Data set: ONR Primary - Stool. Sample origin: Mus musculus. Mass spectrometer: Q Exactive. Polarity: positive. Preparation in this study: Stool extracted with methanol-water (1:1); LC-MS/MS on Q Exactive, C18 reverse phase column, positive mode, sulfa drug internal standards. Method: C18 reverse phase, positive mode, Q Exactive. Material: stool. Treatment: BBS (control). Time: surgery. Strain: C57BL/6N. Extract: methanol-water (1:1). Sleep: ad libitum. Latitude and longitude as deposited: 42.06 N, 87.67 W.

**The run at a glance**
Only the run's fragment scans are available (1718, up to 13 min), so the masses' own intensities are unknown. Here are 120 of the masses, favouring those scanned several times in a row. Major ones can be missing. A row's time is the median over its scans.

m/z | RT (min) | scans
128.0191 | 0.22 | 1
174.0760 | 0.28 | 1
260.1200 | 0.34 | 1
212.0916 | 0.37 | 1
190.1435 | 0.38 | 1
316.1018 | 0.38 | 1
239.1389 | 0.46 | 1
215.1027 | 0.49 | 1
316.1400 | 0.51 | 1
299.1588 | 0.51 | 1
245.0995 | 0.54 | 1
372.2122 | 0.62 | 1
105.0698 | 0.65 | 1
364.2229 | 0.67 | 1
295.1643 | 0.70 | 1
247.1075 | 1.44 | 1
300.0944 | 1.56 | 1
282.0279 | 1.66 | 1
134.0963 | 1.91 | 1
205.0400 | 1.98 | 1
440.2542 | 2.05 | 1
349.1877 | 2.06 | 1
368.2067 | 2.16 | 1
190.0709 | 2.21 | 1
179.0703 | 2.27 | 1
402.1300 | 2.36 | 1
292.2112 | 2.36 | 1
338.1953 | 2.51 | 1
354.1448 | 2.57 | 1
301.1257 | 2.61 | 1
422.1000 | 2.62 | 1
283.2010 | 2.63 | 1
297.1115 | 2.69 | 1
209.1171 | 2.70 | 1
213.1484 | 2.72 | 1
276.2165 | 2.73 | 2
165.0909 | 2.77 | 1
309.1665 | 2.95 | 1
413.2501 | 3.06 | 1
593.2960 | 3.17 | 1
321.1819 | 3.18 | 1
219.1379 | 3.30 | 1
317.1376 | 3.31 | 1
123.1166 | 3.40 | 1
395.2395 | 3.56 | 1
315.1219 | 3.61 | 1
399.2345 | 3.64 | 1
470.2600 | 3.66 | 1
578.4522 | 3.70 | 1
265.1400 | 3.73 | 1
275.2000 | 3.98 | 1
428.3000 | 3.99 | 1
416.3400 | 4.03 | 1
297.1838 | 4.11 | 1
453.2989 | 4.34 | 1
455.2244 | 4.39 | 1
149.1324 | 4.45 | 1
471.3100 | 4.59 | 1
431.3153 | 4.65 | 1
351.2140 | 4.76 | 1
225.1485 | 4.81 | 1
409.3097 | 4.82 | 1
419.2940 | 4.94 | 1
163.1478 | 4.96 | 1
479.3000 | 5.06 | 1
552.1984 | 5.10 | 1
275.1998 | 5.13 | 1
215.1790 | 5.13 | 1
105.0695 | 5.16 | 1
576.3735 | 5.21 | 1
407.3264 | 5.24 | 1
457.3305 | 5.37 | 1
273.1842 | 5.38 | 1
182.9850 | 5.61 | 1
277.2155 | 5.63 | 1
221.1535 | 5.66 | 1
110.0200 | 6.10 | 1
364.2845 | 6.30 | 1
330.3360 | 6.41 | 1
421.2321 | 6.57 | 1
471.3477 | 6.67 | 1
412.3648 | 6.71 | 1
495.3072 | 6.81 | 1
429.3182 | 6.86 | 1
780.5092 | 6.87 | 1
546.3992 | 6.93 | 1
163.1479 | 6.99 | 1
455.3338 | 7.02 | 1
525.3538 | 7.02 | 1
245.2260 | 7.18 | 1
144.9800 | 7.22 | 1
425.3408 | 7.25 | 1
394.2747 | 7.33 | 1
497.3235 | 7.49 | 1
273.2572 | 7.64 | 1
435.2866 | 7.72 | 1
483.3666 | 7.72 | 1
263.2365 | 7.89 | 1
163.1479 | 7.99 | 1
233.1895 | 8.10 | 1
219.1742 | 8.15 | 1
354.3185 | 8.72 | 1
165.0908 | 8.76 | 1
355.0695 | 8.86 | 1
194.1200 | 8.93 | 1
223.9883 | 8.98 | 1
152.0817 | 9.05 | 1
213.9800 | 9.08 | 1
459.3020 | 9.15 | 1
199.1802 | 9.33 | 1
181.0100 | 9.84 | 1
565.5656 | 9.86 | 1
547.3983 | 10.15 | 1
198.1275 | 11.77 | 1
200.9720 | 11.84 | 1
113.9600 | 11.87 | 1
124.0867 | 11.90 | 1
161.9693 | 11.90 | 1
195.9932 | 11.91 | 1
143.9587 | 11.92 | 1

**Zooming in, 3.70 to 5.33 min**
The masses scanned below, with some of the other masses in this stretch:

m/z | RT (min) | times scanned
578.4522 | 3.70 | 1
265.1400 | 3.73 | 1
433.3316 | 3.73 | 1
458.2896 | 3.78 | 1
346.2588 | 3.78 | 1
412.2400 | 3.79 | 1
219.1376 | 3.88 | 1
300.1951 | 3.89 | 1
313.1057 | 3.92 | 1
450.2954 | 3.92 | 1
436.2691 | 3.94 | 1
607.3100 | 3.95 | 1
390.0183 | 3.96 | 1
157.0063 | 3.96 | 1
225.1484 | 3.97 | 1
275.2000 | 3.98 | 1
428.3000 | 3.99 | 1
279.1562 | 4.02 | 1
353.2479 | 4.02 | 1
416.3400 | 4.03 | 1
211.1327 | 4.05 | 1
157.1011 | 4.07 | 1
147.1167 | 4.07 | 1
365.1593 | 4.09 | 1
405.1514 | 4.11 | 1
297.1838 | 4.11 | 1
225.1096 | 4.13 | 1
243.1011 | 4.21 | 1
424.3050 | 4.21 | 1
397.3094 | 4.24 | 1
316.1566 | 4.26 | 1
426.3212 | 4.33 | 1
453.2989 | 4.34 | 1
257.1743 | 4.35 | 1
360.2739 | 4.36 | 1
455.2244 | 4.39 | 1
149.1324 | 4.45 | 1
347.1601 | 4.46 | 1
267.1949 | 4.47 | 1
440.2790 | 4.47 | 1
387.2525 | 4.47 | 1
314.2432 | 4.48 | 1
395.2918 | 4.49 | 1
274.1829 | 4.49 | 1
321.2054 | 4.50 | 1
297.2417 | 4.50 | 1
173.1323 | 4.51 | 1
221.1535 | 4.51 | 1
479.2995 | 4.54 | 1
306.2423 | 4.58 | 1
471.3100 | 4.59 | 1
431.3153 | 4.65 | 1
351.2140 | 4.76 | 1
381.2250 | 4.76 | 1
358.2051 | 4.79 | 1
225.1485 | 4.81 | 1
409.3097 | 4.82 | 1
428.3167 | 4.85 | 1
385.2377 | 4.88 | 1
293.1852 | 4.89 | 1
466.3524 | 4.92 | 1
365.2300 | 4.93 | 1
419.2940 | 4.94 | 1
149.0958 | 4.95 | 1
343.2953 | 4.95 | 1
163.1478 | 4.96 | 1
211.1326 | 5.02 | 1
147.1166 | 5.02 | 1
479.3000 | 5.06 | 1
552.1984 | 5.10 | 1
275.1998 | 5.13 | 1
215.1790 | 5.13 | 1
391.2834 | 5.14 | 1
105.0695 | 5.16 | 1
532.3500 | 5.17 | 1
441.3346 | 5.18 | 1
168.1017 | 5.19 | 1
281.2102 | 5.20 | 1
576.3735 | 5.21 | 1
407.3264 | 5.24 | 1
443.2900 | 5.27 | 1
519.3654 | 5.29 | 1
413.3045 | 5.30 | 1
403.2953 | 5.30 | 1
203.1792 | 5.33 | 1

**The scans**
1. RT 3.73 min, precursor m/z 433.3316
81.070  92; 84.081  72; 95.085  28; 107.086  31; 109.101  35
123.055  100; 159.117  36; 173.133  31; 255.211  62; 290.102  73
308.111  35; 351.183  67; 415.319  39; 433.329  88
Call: By mass alone: 173.133 C13H17+, 159.117 C12H15+, 123.055 C6H7N2O+, 109.101 C8H13+, 107.086 C8H11+, 95.085 C7H11+, 84.081 C5H10N+, 81.070 C6H9+. Formula: undetermined. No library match.

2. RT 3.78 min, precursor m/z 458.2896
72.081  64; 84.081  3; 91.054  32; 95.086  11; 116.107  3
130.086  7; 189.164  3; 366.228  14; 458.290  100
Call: Tentative composition C27H40NO5+. Estimated probability 0.82.
Peak assignments:
72.081: C4H10N+
84.081: C5H10N+
91.054: C7H7+
95.086: C7H11+
116.107: C6H14NO+
130.086: C6H12NO2+
189.164: C14H21+
366.228: C20H32NO5+ (loss of C7H8)
458.290: C27H40NO5+ precursor

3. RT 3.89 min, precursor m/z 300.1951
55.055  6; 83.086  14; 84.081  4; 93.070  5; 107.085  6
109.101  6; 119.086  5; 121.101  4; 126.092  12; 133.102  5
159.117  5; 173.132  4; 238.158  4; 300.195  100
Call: The ion is C19H26NO2+. Estimated probability 0.96.
Peak assignments:
55.055: C4H7+
83.086: C6H11+
84.081: C5H10N+
93.070: C7H9+
107.085: C8H11+ (loss of C11H15NO2)
109.101: C8H13+ (loss of C11H13NO2)
119.086: C9H11+ (loss of C10H15NO2)
121.101: C9H13+ (loss of C10H13NO2)
126.092: C7H12NO+ (loss of C12H14O)
133.102: C10H13+ (loss of C9H13NO2)
159.117: C12H15+ (loss of C7H11NO2)
173.132: C13H17+ (loss of C6H9NO2)
300.195: C19H26NO2+ precursor

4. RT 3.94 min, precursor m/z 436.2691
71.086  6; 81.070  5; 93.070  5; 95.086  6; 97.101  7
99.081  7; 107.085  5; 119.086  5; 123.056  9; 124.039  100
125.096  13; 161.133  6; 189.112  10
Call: Formula only (level 4): ion C24H38NO6+; adduct uncertain.
Peak assignments:
71.086: C5H11+
81.070: C6H9+
93.070: C7H9+
95.086: C7H11+
97.101: C7H13+
99.081: C6H11O+
107.085: C8H11+
119.086: C9H11+
125.096: C8H13O+
161.133: C12H17+
189.112: C9H17O4+

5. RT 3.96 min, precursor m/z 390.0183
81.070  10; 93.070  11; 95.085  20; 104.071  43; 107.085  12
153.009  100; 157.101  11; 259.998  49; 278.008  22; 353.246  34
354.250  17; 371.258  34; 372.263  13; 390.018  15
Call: Ion C14H13N3NaO5S2+, likely [M+Na]+ of C14H13N3O5S2; structure open. Estimated probability 0.96. Likely class: Benzothiazines.
Chance of each structure for C14H13N3O5S2 [M+Na]+:
0.48 5'-hydroxymethyl-5'-desmethylmeloxicam, CN1C(C(=O)Nc2ncc(CO)s2)=C(O)c2ccccc2S1(=O)=O
0.07 Cc1cnc(N(O)C(=O)C2=C(O)c3ccccc3S(=O)(=O)N2C)s1
0.03 Cc1cnc(NOC(=O)C2=C(O)c3ccccc3S(=O)(=O)N2C)s1
0.42 something else
Peak assignments:
81.070: C6H9+
93.070: C7H9+
107.085: C8H11+
153.009: C4H6N2NaOS+
157.101: C12H13+
259.998: C10H7NNaO4S+ (loss of C4H6N2OS)
390.018: C14H13N3NaO5S2+ precursor

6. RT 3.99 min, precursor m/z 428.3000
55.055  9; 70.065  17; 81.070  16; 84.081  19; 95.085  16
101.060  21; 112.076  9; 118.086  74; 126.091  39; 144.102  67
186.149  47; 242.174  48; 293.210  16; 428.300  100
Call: The ion is C23H42NO6+. Estimated probability 0.95.
Peak assignments:
55.055: C4H7+
70.065: C4H8N+
81.070: C6H9+
84.081: C5H10N+
95.085: C7H11+
101.060: C5H9O2+
112.076: C6H10NO+
118.086: C5H12NO2+
126.091: C7H12NO+
144.102: C7H14NO2+
186.149: C10H20NO2+
242.174: C13H24NO3+ (loss of C10H18O3)
293.210: C18H29O3+ (loss of C5H13NO3)
428.300: C23H42NO6+ precursor

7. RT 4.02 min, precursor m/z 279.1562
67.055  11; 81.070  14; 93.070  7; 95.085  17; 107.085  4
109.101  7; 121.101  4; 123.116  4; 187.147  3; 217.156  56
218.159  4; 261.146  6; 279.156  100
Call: Ion C14H24NaO4+, likely [M+Na]+ of C14H24O4; structure open. Estimated probability 0.98.
Peak assignments:
67.055: C5H7+
81.070: C6H9+ (loss of C8H15NaO4)
93.070: C7H9+ (loss of C7H15NaO4)
95.085: C7H11+ (loss of C7H13NaO4)
107.085: C8H11+ (loss of C6H13NaO4)
109.101: C8H13+ (loss of C6H11NaO4)
121.101: C9H13+ (loss of C5H11NaO4)
123.116: C9H15+ (loss of C5H9NaO4)
187.147: C14H19+
217.156: C13H22NaO+ (loss of CH2O3)
261.146: C14H22NaO3+ (loss of H2O)
279.156: C14H24NaO4+ precursor

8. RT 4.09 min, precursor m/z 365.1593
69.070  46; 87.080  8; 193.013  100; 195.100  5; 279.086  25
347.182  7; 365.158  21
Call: Tentative composition C19H25O7+. Estimated probability 0.83.
Peak assignments:
69.070: C5H9+
87.080: C5H11O+
193.013: C9H5O5+ (loss of C10H20O2)
279.086: C14H15O6+ (loss of C5H10O)
365.158: C19H25O7+ precursor

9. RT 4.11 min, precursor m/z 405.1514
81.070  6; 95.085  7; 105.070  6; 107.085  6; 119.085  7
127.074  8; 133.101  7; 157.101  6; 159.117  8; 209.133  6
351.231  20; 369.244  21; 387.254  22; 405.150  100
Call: By mass alone: 159.117 C12H15+, 157.101 C12H13+, 133.101 C10H13+, 119.085 C9H11+, 107.085 C8H11+, 105.070 C8H9+, 95.085 C7H11+, 81.070 C6H9+. Formula: undetermined. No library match.

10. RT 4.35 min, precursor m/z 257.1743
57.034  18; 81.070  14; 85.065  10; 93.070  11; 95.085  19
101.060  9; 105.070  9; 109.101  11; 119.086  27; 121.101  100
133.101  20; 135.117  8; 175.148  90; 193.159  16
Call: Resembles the [M+H]+ spectrum of Dodecanedioic acid (O=C(O)CCCCCCCCCCC(=O)O, m/z 231.1591); the precursor differs by +C2H2. So [M+H]+ of C14H24O4. The formula is firmer than the structure.
Peak assignments:
57.034: C3H5O+
81.070: C6H9+ (loss of C8H16O4)
85.065: C5H9O+ (loss of C9H16O3)
93.070: C7H9+ (loss of C7H16O4)
95.085: C7H11+ (loss of C7H14O4)
101.060: C5H9O2+ (loss of C9H16O2)
105.070: C8H9+
109.101: C8H13+ (loss of C6H12O4)
119.086: C9H11+
121.101: C9H13+ (loss of C5H12O4)
133.101: C10H13+
135.117: C10H15+ (loss of C4H10O4)
175.148: C13H19+
193.159: C13H21O+ (loss of CH2O2 + H2O)

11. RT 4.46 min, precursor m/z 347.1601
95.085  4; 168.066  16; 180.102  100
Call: Candidate ion formulas, none certain: C18H23N2O5+ 0.59. If right, neutral C18H22N2O5, [M+H]+. If C18H23N2O5+: peaks explained: 180.102 C10H14NO2+, 168.066 C8H10NO3+, 95.085 C7H11+. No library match.

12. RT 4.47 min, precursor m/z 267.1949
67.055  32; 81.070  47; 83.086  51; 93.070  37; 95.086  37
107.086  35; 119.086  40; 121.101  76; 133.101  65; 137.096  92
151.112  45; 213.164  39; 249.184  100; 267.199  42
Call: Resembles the [M+H-2H2O]+ spectrum of FA 18:2;O3 (m/z 293.2111); the precursor differs by -C2H2. Ion formula C16H27O3+. The scaffold is a hypothesis.
Peak assignments:
67.055: C5H7+
81.070: C6H9+ (loss of C10H18O3)
83.086: C6H11+ (loss of C10H16O3)
93.070: C7H9+ (loss of C9H18O3)
95.086: C7H11+ (loss of C9H16O3)
107.086: C8H11+ (loss of C8H16O3)
119.086: C9H11+ (loss of C7H16O3)
121.101: C9H13+ (loss of C7H14O3)
133.101: C10H13+ (loss of C6H14O3)
137.096: C9H13O+ (loss of C7H14O2)
151.112: C10H15O+ (loss of C6H12O2)
213.164: C16H21+ (loss of 3 H2O)
249.184: C16H25O2+ (loss of H2O)

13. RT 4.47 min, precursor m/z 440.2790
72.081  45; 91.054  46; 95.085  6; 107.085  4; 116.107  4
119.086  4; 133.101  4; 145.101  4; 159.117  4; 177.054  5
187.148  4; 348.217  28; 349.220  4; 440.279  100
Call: The ion is C27H38NO4+. Estimated probability 0.92.
Peak assignments:
72.081: C4H10N+
91.054: C7H7+
95.085: C7H11+
107.085: C8H11+
116.107: C6H14NO+
119.086: C9H11+
133.101: C10H13+
145.101: C11H13+
159.117: C12H15+
177.054: C10H9O3+
187.148: C14H19+
348.217: C20H30NO4+ (loss of C7H8)
440.279: C27H38NO4+ precursor

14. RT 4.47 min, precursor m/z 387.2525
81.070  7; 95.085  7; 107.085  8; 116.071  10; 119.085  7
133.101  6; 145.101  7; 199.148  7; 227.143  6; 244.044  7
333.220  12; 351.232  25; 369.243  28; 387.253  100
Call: The ion is C24H35O4+. Estimated probability 1.00.
Peak assignments:
81.070: C6H9+
95.085: C7H11+
107.085: C8H11+
119.085: C9H11+
133.101: C10H13+
145.101: C11H13+
199.148: C15H19+ (loss of C9H16O4)
227.143: C16H19O+ (loss of C8H16O3)
333.220: C24H29O+ (loss of 3 H2O)
351.232: C24H31O2+ (loss of 2 H2O)
369.243: C24H33O3+ (loss of H2O)
387.253: C24H35O4+ precursor

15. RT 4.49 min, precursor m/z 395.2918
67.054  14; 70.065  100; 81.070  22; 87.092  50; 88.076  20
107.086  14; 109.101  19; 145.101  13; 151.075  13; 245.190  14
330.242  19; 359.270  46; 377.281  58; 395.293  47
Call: The ion is C22H39N2O4+. Estimated probability 0.97.
Peak assignments:
67.054: C5H7+
70.065: C4H8N+
81.070: C6H9+
87.092: C4H11N2+
88.076: C4H10NO+
107.086: C8H11+
109.101: C8H13+
145.101: C11H13+
151.075: C9H11O2+
245.190: C17H25O+ (loss of C5H14N2O3)
330.242: C21H32NO2+
359.270: C22H35N2O2+ (loss of 2 H2O)
377.281: C22H37N2O3+ (loss of H2O)
395.293: C22H39N2O4+ precursor

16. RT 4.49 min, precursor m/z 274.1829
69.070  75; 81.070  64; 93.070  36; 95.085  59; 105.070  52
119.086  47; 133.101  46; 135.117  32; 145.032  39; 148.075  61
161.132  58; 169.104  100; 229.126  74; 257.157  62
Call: The ion is C14H28NO2S+. Estimated probability 0.93.
Peak assignments:
69.070: C5H9+
81.070: C6H9+ (loss of C8H19NO2S)
93.070: C7H9+
95.085: C7H11+ (loss of C7H17NO2S)
105.070: C8H9+
119.086: C9H11+
133.101: C10H13+
135.117: C10H15+
145.032: C6H9O2S+ (loss of C8H19N)
161.132: C12H17+
169.104: C10H17S+ (loss of C4H11NO2)
229.126: C12H21O2S+ (loss of C2H7N)
257.157: C14H25O2S+ (loss of NH3)

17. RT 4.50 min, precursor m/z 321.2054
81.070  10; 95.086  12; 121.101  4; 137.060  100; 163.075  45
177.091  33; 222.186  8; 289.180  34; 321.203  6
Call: The ion is C19H29O4+. Estimated probability 0.99.
Peak assignments:
81.070: C6H9+
95.086: C7H11+
121.101: C9H13+
137.060: C8H9O2+ (loss of C11H20O2)
163.075: C10H11O2+ (loss of C9H18O2)
177.091: C11H13O2+ (loss of C8H16O2)
289.180: C18H25O3+ (loss of CH4O)
321.203: C19H29O4+ precursor

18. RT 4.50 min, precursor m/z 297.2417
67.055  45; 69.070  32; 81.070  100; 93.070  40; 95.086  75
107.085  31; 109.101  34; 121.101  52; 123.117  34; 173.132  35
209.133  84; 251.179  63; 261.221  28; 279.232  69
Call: The ion is C18H33O3+. Estimated probability 0.99.
Peak assignments:
67.055: C5H7+
69.070: C5H9+
81.070: C6H9+
93.070: C7H9+
95.086: C7H11+
107.085: C8H11+ (loss of C10H22O3)
109.101: C8H13+ (loss of C10H20O3)
121.101: C9H13+ (loss of C9H20O3)
123.117: C9H15+ (loss of C9H18O3)
261.221: C18H29O+ (loss of 2 H2O)
279.232: C18H31O2+ (loss of H2O)

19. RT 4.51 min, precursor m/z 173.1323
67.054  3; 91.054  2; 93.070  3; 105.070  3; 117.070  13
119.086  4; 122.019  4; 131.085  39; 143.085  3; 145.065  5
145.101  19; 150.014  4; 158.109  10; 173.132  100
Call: The ion is C13H17+. Estimated probability 1.00.
Chance of each structure:
0.10 4,6,7-trimethyl-1,2,3,4-tetrahydronaphthalen-1-ol, Cc1cc2c(cc1C)C(O)CCC2C as [M+H-H2O]+
0.04 2,2,4,7-tetramethyl-1,3-dihydroinden-1-ol, Cc1ccc(C)c2c1CC(C)(C)C2O as [M+H-H2O]+
0.03 1,1,6-Trimethyl-1,2-dihydronaphthalene, Cc1ccc2c(c1)C=CCC2(C)C as [M+H]+
0.83 something else
Peak assignments:
67.054: C5H7+ (loss of C8H10)
91.054: C7H7+ (loss of C6H10)
93.070: C7H9+ (loss of C6H8)
105.070: C8H9+ (loss of C5H8)
117.070: C9H9+ (loss of C4H8)
119.086: C9H11+ (loss of C4H6)
131.085: C10H11+ (loss of C3H6)
143.085: C11H11+ (loss of C2H6)
145.101: C11H13+ (loss of C2H4)
158.109: C12H14+•
173.132: C13H17+ precursor

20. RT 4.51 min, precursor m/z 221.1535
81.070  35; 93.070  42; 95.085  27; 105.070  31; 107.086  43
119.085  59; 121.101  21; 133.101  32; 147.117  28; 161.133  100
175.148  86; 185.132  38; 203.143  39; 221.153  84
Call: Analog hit: Walleminone | C=C1CC(O)C(O)C(C)C(=O)CC2C1CC2(C)C | [M+H-H2O]+ | delta -14.0157 | -CH2. Ion formula C14H21O2+. The formula is firmer than the structure.
Peak assignments:
81.070: C6H9+ (loss of C8H12O2)
93.070: C7H9+ (loss of C7H12O2)
95.085: C7H11+ (loss of C7H10O2)
105.070: C8H9+ (loss of C6H12O2)
107.086: C8H11+ (loss of C6H10O2)
119.085: C9H11+ (loss of C5H10O2)
121.101: C9H13+ (loss of C5H8O2)
133.101: C10H13+ (loss of C4H8O2)
147.117: C11H15+ (loss of C3H6O2)
161.133: C12H17+ (loss of C2H4O2)
175.148: C13H19+ (loss of CH2O2)
185.132: C14H17+ (loss of 2 H2O)
203.143: C14H19O+ (loss of H2O)
221.153: C14H21O2+ precursor

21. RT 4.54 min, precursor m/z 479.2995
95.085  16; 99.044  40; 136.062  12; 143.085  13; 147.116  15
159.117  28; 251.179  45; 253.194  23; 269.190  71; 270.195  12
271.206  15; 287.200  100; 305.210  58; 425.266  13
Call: Ion C27H43O7+, likely [M+H]+ of C27H42O7; structure open. Estimated probability 0.94.
Peak assignments:
95.085: C7H11+
99.044: C5H7O2+
143.085: C11H11+
147.116: C11H15+
159.117: C12H15+
251.179: C19H23+
253.194: C19H25+
269.190: C19H25O+
271.206: C19H27O+
287.200: C19H27O2+ (loss of C8H16O5)
305.210: C19H29O3+ (loss of C8H14O4)

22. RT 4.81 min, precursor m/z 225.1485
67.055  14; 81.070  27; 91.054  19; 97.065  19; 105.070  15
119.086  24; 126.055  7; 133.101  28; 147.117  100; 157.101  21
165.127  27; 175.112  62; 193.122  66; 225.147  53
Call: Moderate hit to Methyl jasmonate, CCC=CCC1C(=O)CCC1CC(=O)OC; C13H20O3 as [M+H]+. The formula is firmer than the structure.
Peak assignments:
67.055: C5H7+ (loss of C8H14O3)
81.070: C6H9+ (loss of C7H12O3)
91.054: C7H7+ (loss of C6H14O3)
97.065: C6H9O+ (loss of C7H12O2)
105.070: C8H9+ (loss of C5H12O3)
119.086: C9H11+ (loss of C4H10O3)
133.101: C10H13+ (loss of C3H8O3)
147.117: C11H15+ (loss of C2H6O3)
165.127: C11H17O+ (loss of C2H4O2)
175.112: C12H15O+
193.122: C12H17O2+ (loss of CH4O)
225.147: C13H21O3+ precursor

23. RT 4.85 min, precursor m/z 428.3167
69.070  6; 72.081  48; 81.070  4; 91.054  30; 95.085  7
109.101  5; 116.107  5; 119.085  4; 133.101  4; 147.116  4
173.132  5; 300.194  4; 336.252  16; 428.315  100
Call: The ion is C27H42NO3+. Estimated probability 1.00.
Peak assignments:
69.070: C5H9+
72.081: C4H10N+
81.070: C6H9+
91.054: C7H7+
95.085: C7H11+
109.101: C8H13+
116.107: C6H14NO+
119.085: C9H11+
133.101: C10H13+
147.116: C11H15+
173.132: C13H17+
300.194: C19H26NO2+ (loss of C8H16O)
336.252: C20H34NO3+ (loss of C7H8)
428.315: C27H42NO3+ precursor

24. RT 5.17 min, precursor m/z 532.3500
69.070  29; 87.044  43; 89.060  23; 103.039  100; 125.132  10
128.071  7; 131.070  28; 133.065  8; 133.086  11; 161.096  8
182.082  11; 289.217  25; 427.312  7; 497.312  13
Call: Ion C27H50NO9+, likely [M+NH4]+ of C27H46O9; structure open. Estimated probability 0.95.
Peak assignments:
69.070: C5H9+
87.044: C4H7O2+
89.060: C4H9O2+
103.039: C4H7O3+
125.132: C9H17+
131.070: C6H11O3+
133.065: C9H9O+
133.086: C6H13O3+
161.096: C11H13O+
289.217: C19H29O2+
497.312: C27H45O8+ (loss of H2O + NH3)

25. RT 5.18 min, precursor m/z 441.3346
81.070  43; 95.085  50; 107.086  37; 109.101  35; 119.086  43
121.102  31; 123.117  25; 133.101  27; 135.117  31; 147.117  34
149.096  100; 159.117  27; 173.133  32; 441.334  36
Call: Level 3: related to the [M+H]+ ion of Methyl glycyrrhetinate, COC(=O)C1(C)CCC2(C)CCC3(C)C(=CC(=O)C4C5(C)CCC(O)C(C)(C)C5CCC43C)C2C1, with -C2H4O (-44.0262 Da). Formula C29H44O3, [M+H]+. The formula is firmer than the structure.
Peak assignments:
81.070: C6H9+
95.085: C7H11+
107.086: C8H11+
109.101: C8H13+
119.086: C9H11+
121.102: C9H13+
123.117: C9H15+
133.101: C10H13+
135.117: C10H15+
147.117: C11H15+
149.096: C10H13O+
159.117: C12H15+
173.133: C13H17+
441.334: C29H45O3+ precursor

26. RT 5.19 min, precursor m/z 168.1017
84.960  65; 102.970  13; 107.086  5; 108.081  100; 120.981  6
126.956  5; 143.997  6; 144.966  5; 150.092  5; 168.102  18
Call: Tentative composition C9H14NO2+. Estimated probability 0.72.
Peak assignments:
107.086: C8H11+ (loss of CH3NO2)
108.081: C7H10N+ (loss of C2H4O2)
150.092: C9H12NO+ (loss of H2O)
168.102: C9H14NO2+ precursor

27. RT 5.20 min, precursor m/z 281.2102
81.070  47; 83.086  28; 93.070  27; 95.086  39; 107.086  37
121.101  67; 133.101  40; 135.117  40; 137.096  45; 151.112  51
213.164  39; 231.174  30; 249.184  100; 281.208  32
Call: The ion is C17H29O3+. Estimated probability 1.00.
Peak assignments:
81.070: C6H9+
83.086: C6H11+ (loss of C11H18O3)
93.070: C7H9+ (loss of C10H20O3)
95.086: C7H11+ (loss of C10H18O3)
107.086: C8H11+ (loss of C9H18O3)
121.101: C9H13+ (loss of C8H16O3)
133.101: C10H13+ (loss of C7H16O3)
135.117: C10H15+ (loss of C7H14O3)
137.096: C9H13O+ (loss of C8H16O2)
151.112: C10H15O+ (loss of C7H14O2)
213.164: C16H21+
231.174: C16H23O+
249.184: C16H25O2+ (loss of CH4O)
281.208: C17H29O3+ precursor

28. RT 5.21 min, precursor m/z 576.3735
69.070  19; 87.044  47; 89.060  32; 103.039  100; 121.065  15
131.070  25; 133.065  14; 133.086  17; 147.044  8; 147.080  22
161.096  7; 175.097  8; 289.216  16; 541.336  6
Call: Ion C29H54NO10+, likely [M+NH4]+ of C29H50O10; structure open. Estimated probability 0.93.
Peak assignments:
69.070: C5H9+
87.044: C4H7O2+
89.060: C4H9O2+
103.039: C4H7O3+
121.065: C8H9O+
131.070: C6H11O3+
133.065: C9H9O+
133.086: C6H13O3+
147.044: C9H7O2+
147.080: C10H11O+
161.096: C11H13O+
175.097: C8H15O4+
289.216: C19H29O2+
541.336: C29H49O9+ (loss of H2O + NH3)

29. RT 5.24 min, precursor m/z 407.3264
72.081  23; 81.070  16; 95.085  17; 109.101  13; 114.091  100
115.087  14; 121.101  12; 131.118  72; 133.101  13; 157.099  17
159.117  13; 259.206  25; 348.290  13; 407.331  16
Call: Ion C24H43N2O3+, likely [M+H]+ of C24H42N2O3; structure open. Estimated probability 0.70.
Peak assignments:
72.081: C4H10N+
81.070: C6H9+
95.085: C7H11+
109.101: C8H13+
114.091: C6H12NO+
115.087: C5H11N2O+
121.101: C9H13+
131.118: C6H15N2O+
133.101: C10H13+
159.117: C12H15+
259.206: C18H27O+ (loss of C6H16N2O2)
348.290: C22H38NO2+ (loss of C2H5NO)
407.331: C24H43N2O3+ precursor

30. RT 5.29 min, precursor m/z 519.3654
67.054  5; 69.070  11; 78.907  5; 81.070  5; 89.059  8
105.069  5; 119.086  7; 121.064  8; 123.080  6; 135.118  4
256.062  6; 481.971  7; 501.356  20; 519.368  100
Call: Tentative composition C29H52NaO6+. Estimated probability 0.70.
Peak assignments:
67.054: C5H7+
69.070: C5H9+
81.070: C6H9+
105.069: C8H9+
119.086: C9H11+
121.064: C8H9O+
123.080: C8H11O+
501.356: C29H50NaO5+ (loss of H2O)
519.368: C29H52NaO6+ precursor

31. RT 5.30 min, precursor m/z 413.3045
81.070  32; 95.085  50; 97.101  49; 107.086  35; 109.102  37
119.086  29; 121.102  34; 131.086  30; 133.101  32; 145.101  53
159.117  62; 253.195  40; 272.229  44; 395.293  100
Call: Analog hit: Dehydroeburicoic acid | C=C(CCC(C(=O)O)C1CCC2(C)C3=CCC4C(C)(CCC(O)C4(C)C)C3=CCC12C)C(C)C | [M+H]+ | delta -56.0626 | -C4H8. Ion C27H41O3+, neutral C27H40O3. The scaffold is a hypothesis.
Peak assignments:
81.070: C6H9+
95.085: C7H11+
97.101: C7H13+
107.086: C8H11+
109.102: C8H13+
119.086: C9H11+
121.102: C9H13+
131.086: C10H11+
133.101: C10H13+
145.101: C11H13+
159.117: C12H15+
253.195: C19H25+ (loss of C8H16O3)

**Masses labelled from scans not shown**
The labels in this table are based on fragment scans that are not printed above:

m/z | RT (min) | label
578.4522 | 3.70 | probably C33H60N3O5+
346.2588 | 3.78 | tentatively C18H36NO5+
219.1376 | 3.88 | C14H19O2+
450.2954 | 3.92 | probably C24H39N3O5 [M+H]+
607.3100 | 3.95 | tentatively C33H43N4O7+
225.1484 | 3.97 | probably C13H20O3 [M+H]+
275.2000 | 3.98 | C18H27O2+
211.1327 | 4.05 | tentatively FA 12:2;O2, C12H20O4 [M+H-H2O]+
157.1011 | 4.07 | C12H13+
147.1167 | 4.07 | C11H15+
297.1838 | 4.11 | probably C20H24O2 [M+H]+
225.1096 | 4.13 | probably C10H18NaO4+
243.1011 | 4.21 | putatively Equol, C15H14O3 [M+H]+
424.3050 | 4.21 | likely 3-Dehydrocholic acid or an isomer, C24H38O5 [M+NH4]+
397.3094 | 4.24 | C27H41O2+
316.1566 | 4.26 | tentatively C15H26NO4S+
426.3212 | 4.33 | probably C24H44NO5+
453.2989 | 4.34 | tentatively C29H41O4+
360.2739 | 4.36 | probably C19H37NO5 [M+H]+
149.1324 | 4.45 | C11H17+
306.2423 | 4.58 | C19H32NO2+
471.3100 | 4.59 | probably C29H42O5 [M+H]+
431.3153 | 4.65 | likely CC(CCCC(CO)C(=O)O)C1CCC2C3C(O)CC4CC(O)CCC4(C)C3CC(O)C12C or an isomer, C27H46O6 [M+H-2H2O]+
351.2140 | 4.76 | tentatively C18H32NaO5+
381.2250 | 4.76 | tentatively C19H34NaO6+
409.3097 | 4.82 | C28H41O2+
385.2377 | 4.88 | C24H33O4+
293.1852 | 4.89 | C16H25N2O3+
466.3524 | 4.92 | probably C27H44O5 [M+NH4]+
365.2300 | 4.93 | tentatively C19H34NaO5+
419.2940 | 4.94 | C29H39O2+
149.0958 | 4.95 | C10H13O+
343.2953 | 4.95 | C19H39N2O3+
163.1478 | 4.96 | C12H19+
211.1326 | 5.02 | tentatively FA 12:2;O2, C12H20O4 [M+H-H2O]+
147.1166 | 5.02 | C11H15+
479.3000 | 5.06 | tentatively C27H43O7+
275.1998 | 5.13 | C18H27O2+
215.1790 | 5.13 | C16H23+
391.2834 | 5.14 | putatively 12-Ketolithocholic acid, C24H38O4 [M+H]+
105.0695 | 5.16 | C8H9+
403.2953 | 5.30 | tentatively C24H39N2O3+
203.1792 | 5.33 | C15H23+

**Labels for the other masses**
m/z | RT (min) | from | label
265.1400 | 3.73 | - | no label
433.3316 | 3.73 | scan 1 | no label
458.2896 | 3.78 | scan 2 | tentatively C27H40NO5+
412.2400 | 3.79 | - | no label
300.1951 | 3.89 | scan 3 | C19H26NO2+
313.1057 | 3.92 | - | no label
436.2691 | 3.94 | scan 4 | C24H38NO6+
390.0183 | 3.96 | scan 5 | probably C14H13N3O5S2 [M+Na]+
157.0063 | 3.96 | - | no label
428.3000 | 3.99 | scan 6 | C23H42NO6+
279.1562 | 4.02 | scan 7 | probably C14H24O4 [M+Na]+
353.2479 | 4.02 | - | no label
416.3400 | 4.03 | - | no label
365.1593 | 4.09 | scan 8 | tentatively C19H25O7+
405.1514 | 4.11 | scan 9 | no label
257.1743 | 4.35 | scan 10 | probably C14H24O4 [M+H]+
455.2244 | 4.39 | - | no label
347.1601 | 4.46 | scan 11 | no label
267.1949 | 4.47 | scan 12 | C16H27O3+
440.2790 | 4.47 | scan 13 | C27H38NO4+
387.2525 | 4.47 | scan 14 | C24H35O4+
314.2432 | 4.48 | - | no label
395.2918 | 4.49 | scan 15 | C22H39N2O4+
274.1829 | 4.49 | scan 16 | C14H28NO2S+
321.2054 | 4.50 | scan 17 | C19H29O4+
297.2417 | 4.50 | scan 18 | C18H33O3+
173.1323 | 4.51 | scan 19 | C13H17+
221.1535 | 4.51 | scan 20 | C14H21O2+
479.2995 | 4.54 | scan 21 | probably C27H42O7 [M+H]+
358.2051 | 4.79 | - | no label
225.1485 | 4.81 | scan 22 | tentatively Methyl jasmonate or an isomer, C13H20O3 [M+H]+
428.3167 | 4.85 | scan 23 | C27H42NO3+
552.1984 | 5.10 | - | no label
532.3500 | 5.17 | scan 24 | probably C27H46O9 [M+NH4]+
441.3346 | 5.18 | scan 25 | probably C29H44O3 [M+H]+
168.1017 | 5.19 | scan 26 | tentatively C9H14NO2+
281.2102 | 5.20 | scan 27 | C17H29O3+
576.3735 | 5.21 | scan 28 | probably C29H50O10 [M+NH4]+
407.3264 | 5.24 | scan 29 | probably C24H42N2O3 [M+H]+
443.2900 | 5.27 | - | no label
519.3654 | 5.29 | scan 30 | tentatively C29H52NaO6+
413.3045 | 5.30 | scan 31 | probably C27H40O3 [M+H]+